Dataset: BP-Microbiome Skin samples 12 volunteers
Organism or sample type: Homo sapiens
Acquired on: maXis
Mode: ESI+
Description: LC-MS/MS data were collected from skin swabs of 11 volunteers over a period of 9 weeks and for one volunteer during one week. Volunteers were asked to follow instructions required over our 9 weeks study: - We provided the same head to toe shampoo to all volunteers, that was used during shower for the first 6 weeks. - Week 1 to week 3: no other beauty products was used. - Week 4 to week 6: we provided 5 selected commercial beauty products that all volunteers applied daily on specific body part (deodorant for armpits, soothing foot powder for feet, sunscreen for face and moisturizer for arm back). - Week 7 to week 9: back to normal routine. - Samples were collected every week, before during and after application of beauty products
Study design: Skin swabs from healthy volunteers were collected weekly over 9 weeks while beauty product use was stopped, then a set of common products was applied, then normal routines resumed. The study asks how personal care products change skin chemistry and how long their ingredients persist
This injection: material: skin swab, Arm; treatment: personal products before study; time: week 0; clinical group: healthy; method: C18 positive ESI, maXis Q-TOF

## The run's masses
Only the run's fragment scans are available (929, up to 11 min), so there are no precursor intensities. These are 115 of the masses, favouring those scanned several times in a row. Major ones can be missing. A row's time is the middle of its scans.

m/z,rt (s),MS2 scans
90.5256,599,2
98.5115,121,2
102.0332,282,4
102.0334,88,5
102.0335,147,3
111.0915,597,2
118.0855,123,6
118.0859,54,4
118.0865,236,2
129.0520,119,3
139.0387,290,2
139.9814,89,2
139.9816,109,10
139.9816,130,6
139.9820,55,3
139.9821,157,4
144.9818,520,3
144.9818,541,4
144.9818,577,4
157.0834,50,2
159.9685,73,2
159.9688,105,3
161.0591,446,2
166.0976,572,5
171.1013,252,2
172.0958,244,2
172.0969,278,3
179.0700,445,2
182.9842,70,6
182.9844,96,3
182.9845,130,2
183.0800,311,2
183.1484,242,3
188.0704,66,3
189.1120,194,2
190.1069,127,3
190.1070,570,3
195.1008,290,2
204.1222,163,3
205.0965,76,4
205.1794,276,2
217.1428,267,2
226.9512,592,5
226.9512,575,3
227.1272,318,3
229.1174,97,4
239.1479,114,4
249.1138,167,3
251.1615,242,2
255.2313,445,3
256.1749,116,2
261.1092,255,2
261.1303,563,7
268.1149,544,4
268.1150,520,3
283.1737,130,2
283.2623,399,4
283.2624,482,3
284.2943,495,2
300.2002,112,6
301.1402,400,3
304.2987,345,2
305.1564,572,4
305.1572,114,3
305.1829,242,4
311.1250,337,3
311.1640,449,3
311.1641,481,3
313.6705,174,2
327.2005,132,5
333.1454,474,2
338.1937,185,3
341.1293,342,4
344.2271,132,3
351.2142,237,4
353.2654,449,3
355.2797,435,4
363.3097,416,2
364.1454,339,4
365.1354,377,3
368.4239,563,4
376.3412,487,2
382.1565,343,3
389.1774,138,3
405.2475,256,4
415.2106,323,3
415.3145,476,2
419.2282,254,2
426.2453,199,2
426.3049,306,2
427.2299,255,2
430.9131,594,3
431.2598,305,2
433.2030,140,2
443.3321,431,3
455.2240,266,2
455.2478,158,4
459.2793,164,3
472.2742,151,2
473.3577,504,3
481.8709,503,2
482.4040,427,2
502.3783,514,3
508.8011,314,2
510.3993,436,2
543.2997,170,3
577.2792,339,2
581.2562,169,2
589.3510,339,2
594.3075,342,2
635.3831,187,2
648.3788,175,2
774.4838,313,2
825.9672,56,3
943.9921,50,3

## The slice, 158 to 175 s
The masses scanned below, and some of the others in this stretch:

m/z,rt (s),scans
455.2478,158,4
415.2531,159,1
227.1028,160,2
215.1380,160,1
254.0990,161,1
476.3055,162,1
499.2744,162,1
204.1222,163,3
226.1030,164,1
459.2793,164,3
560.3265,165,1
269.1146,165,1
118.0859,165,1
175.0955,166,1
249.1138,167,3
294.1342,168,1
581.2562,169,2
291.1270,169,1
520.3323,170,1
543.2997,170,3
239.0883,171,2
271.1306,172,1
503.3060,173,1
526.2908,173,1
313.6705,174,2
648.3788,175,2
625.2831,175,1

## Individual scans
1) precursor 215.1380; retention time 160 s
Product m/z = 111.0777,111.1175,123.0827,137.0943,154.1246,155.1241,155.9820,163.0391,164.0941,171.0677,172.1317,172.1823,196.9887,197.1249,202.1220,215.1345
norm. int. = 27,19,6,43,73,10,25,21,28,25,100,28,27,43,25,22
Composition C10H19N2O3+; not identified further. A better scan would help confirm this. Much of the strong signal is not assigned to this ion.

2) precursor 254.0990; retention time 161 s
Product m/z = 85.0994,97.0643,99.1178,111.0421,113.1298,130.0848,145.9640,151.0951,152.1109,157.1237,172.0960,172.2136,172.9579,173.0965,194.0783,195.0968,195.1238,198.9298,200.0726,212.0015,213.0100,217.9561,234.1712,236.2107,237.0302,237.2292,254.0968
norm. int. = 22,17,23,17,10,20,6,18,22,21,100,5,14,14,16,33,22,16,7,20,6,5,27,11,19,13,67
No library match. No confident formula. Precursor loses C2H4O2 to 194.0783. Low-mass fragments fit 99.1178 C7H15+.

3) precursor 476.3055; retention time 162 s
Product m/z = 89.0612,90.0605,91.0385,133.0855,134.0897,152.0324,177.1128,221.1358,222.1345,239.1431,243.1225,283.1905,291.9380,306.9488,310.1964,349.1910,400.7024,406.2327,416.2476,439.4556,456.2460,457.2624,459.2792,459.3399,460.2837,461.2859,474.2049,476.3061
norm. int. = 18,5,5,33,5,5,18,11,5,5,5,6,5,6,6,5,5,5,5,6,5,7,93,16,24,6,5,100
Assigned ions: 459.2792 C20H43O11+, 243.1225 C12H19O5+, 177.1128 C8H17O4+, 133.0855 C6H13O3+. Likely decaethylene glycol, OCCOCCOCCOCCOCCOCCOCCOCCOCCOCCO (C20H42O11, [M+NH4]+). Estimated probability 0.83.
Possible structures for C20H42O11 [M+NH4]+ (probability): decaethylene glycol, OCCOCCOCCOCCOCCOCCOCCOCCOCCOCCO 0.83 | not listed 0.17

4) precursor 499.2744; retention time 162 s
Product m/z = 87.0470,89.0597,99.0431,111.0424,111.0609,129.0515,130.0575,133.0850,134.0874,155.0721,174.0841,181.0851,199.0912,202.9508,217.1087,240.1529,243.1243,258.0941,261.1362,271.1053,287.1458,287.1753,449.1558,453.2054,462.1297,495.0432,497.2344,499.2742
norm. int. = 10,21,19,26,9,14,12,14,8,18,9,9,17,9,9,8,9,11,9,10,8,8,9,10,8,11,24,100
Tentative composition C22H43O12+. Another ion of the same compound would help confirm this.

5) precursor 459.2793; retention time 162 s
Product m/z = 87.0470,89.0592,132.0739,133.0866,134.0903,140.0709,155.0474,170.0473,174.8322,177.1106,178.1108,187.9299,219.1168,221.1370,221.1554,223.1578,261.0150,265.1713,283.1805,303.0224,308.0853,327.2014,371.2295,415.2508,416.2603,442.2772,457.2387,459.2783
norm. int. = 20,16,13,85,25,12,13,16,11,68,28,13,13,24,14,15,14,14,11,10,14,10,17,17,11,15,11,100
Elutes with scan 3, and together they fit one molecule, C20H42O11, as [M+NH4]+ there and [M+H]+ here. Fragment formulas: 177.1106 C8H17O4+, 133.0866 C6H13O3+. Likely decaethylene glycol, OCCOCCOCCOCCOCCOCCOCCOCCOCCOCCO (C20H42O11, [M+H]+).

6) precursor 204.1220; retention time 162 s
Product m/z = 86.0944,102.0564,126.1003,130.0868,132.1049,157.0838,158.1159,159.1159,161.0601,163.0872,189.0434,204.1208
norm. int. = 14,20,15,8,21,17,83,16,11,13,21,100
Composition C9H18NO4+; not identified further. A better scan would help confirm this.

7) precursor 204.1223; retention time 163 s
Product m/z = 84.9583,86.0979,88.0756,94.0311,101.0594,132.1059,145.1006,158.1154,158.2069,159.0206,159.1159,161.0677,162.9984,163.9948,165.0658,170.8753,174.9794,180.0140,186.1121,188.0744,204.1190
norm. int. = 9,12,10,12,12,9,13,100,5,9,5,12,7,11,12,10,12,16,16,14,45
Peaks explained: 186.1121 C9H16NO3+, 101.0594 C5H9O2+, 88.0756 C4H10NO+. Tentative composition C9H18NO4+.

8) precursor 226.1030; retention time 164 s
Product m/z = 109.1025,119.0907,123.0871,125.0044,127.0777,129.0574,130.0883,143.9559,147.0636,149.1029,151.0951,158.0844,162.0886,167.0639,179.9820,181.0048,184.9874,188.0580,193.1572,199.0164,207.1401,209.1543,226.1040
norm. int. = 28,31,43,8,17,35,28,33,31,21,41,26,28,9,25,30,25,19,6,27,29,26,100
Tentative composition C9H17NNaO4+. Another ion of the same compound would help confirm this.

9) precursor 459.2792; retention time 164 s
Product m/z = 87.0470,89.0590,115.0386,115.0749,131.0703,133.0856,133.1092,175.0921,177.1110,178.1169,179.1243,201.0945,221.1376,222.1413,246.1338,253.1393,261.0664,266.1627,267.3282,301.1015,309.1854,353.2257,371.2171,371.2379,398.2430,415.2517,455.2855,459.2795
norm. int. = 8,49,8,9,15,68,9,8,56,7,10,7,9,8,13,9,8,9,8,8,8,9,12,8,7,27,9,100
Elutes with scan 3, and the two masses fit one molecule, C20H42O11, as [M+NH4]+ there and [M+H]+ here. Fragments: 177.1110 C8H17O4+, 133.0856 C6H13O3+. Likely decaethylene glycol, OCCOCCOCCOCCOCCOCCOCCOCCOCCOCCO (C20H42O11, [M+H]+). Estimated probability 0.83. Class: Organooxygen compounds.
Possible structures for C20H42O11 [M+H]+ (probability): decaethylene glycol, OCCOCCOCCOCCOCCOCCOCCOCCOCCOCCO 0.83 | not listed 0.17

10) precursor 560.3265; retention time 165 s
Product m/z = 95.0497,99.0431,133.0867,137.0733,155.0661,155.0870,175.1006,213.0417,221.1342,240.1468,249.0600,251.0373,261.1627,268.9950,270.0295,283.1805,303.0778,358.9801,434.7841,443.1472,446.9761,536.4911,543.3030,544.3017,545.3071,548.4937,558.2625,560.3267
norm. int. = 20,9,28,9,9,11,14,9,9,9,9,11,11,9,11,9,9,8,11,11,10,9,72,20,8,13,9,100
Composition C24H50NO13+; not identified further. A better scan would help confirm this.

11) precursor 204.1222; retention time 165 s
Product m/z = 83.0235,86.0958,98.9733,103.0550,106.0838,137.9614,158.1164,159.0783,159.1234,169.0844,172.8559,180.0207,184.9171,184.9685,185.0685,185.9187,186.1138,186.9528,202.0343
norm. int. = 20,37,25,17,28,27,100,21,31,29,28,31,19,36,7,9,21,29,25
Assigned ions: 186.1138 C9H16NO3+, 169.0844 C9H13O3+, 158.1164 C8H16NO2+, 103.0550 C8H7+, 86.0958 C5H12N+. Tentative composition C9H18NO4+. Much of the strong signal is not assigned to this ion.

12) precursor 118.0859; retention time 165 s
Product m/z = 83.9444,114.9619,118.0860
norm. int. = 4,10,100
Tentative composition C5H12NO2+. A better scan would help confirm this.

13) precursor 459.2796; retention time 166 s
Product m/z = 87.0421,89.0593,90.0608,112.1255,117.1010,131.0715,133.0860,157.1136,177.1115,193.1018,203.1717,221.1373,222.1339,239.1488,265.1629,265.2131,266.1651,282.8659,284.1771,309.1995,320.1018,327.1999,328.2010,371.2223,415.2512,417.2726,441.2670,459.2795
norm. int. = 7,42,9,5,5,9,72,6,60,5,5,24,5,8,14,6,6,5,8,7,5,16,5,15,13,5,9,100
Appears at about the same time as scan 3, and the two masses fit one molecule, C20H42O11, as [M+NH4]+ there and [M+H]+ here. Fragment formulas: 177.1115 C8H17O4+, 133.0860 C6H13O3+, 89.0593 C4H9O2+. [M+H]+ of C20H42O11. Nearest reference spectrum decaethylene glycol, OCCOCCOCCOCCOCCOCCOCCOCCOCCOCCO; the fit is partial, so an isomer is as likely.

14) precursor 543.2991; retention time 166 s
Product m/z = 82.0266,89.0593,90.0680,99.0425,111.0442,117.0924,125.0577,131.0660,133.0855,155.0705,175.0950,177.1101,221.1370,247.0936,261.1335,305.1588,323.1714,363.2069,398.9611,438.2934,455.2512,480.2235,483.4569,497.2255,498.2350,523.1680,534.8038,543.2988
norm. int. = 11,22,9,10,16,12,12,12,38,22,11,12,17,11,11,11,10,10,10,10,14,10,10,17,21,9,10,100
Likely formula C24H46O13 ([M+H]+, ion C24H47O13+). A better scan would help confirm this. Estimated probability 0.72.

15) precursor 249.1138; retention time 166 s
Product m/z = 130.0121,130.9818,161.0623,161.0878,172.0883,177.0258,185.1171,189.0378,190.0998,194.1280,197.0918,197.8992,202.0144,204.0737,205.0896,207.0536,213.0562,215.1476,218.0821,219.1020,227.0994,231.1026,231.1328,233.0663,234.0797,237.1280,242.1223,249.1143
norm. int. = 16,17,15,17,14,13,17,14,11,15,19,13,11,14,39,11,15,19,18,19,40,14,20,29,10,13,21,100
Tentative composition C14H17O4+. A better scan would help confirm this. Much of the strong signal is not assigned to this ion.

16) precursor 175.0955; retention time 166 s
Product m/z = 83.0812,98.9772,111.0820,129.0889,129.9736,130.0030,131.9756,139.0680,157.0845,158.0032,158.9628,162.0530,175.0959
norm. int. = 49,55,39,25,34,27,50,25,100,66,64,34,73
Likely formula C8H14O4 ([M+H]+, ion C8H15O4+). Much of the strong signal is not assigned to this ion.

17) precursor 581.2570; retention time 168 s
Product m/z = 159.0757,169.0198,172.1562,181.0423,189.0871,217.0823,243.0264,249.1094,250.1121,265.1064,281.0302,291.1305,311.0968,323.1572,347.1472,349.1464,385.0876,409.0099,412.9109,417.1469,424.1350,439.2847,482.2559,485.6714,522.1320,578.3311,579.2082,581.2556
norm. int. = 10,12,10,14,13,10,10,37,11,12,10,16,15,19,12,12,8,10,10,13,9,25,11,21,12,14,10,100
Comes out with scan 14, and the two masses fit one molecule, C24H46O13, as [M+H]+ there and [M+K]+ here. The ion is then C24H46KO13+.

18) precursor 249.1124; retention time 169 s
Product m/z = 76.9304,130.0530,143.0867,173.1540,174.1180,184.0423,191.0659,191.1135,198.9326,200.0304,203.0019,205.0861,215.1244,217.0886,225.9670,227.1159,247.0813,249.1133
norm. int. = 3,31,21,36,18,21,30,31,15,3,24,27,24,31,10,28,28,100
Tentative composition C14H17O4+. A better scan would help confirm this. Much of the strong signal is not assigned to this ion.

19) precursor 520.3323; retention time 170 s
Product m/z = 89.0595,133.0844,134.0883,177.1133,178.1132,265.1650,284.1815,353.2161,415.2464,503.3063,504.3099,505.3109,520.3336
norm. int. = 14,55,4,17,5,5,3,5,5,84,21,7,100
Assigned product ions: 503.3063 C22H47O12+, 177.1133 C8H17O4+, 133.0844 C6H13O3+. Likely undecaethylene glycol, OCCOCCOCCOCCOCCOCCOCCOCCOCCOCCOCCO (C22H46O12, [M+NH4]+). Estimated probability 0.84. Class: Organooxygen compounds.
Possible structures for C22H46O12 [M+NH4]+ (probability): undecaethylene glycol, OCCOCCOCCOCCOCCOCCOCCOCCOCCOCCOCCO 0.84 | not listed 0.16

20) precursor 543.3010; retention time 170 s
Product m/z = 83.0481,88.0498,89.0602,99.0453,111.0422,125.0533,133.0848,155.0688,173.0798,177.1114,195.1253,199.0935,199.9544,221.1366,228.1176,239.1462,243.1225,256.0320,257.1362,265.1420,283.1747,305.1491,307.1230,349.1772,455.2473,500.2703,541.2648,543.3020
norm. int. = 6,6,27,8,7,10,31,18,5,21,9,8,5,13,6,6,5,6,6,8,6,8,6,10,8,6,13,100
Likely formula C24H46O13 ([M+H]+, ion C24H47O13+). A better scan would help confirm this. Estimated probability 0.72.

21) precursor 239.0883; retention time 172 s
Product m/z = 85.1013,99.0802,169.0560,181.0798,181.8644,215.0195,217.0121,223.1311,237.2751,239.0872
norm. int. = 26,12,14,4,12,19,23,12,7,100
Tentative composition C10H16NaO5+. Another ion of the same compound would help confirm this.

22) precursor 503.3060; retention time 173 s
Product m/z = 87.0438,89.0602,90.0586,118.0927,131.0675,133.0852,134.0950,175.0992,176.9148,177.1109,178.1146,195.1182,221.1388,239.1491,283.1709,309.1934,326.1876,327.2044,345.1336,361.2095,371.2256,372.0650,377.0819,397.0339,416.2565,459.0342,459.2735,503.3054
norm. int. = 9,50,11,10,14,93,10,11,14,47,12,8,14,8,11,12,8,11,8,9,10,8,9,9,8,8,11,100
Comes out with scan 19, and together they fit one molecule, C22H46O12, as [M+NH4]+ there and [M+H]+ here. Likely undecaethylene glycol, OCCOCCOCCOCCOCCOCCOCCOCCOCCOCCOCCO (C22H46O12, [M+H]+). A better scan would help confirm this. Estimated probability 0.78.
Possible structures for C22H46O12 [M+H]+ (probability): undecaethylene glycol, OCCOCCOCCOCCOCCOCCOCCOCCOCCOCCOCCO 0.78 | not listed 0.22

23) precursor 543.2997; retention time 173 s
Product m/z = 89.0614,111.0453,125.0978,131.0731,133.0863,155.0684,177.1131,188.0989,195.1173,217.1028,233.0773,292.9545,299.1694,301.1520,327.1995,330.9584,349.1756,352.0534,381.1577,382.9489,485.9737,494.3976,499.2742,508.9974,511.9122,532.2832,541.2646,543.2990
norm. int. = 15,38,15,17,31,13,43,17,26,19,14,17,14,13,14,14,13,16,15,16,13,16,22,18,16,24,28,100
Tentative composition C24H47O13+. A better scan would help confirm this. Much of the strong signal is not assigned to this ion.

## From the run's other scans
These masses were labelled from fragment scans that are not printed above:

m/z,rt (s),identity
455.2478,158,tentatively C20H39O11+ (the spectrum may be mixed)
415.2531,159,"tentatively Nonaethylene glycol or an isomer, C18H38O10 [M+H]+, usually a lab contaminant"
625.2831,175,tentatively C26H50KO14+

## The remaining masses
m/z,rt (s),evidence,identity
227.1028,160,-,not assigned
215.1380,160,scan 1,probably C10H19N2O3+ (the spectrum may be mixed)
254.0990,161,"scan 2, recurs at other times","not assigned (perhaps background, or a peak's tail)"
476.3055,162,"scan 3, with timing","probably [M+NH4]+ of the molecule that gives 459.2793 (likely decaethylene glycol), usually a lab contaminant"
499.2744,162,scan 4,tentatively C22H43O12+
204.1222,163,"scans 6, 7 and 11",probably C9H18NO4+
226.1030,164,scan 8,tentatively C9H17NNaO4+
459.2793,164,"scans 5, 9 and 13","likely decaethylene glycol, C20H42O11 [M+H]+, usually a lab contaminant"
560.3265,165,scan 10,probably C24H50NO13+
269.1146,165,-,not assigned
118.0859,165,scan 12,tentatively C5H12NO2+
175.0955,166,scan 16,probably C8H14O4 [M+H]+ (the spectrum may be mixed)
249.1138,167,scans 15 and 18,tentatively C14H17O4+ (the spectrum may be mixed)
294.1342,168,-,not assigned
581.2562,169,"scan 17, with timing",probably [M+K]+ of the molecule that gives 543.2997 (C24H46O13)
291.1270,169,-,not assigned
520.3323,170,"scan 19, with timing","probably [M+NH4]+ of the molecule that gives 503.3060 (likely undecaethylene glycol), usually a lab contaminant"
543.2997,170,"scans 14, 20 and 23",probably C24H46O13 [M+H]+
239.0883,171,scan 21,tentatively C10H16NaO5+
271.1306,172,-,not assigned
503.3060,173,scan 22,"likely undecaethylene glycol, C22H46O12 [M+H]+, usually a lab contaminant"
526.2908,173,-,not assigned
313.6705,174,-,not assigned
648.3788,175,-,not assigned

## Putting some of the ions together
- At 164 s, 2 masses probably come from one molecule, likely decaethylene glycol (C20H42O11), usually a lab contaminant: 459.2793 [M+H]+ and 476.3055 [M+NH4]+.
- At 170 s, 2 masses probably come from one molecule, C24H46O13: 543.2997 [M+H]+ and 581.2562 [M+K]+.
- At 173 s, 2 masses probably come from one molecule, likely undecaethylene glycol (C22H46O12), usually a lab contaminant: 503.3060 [M+H]+ and 520.3323 [M+NH4]+.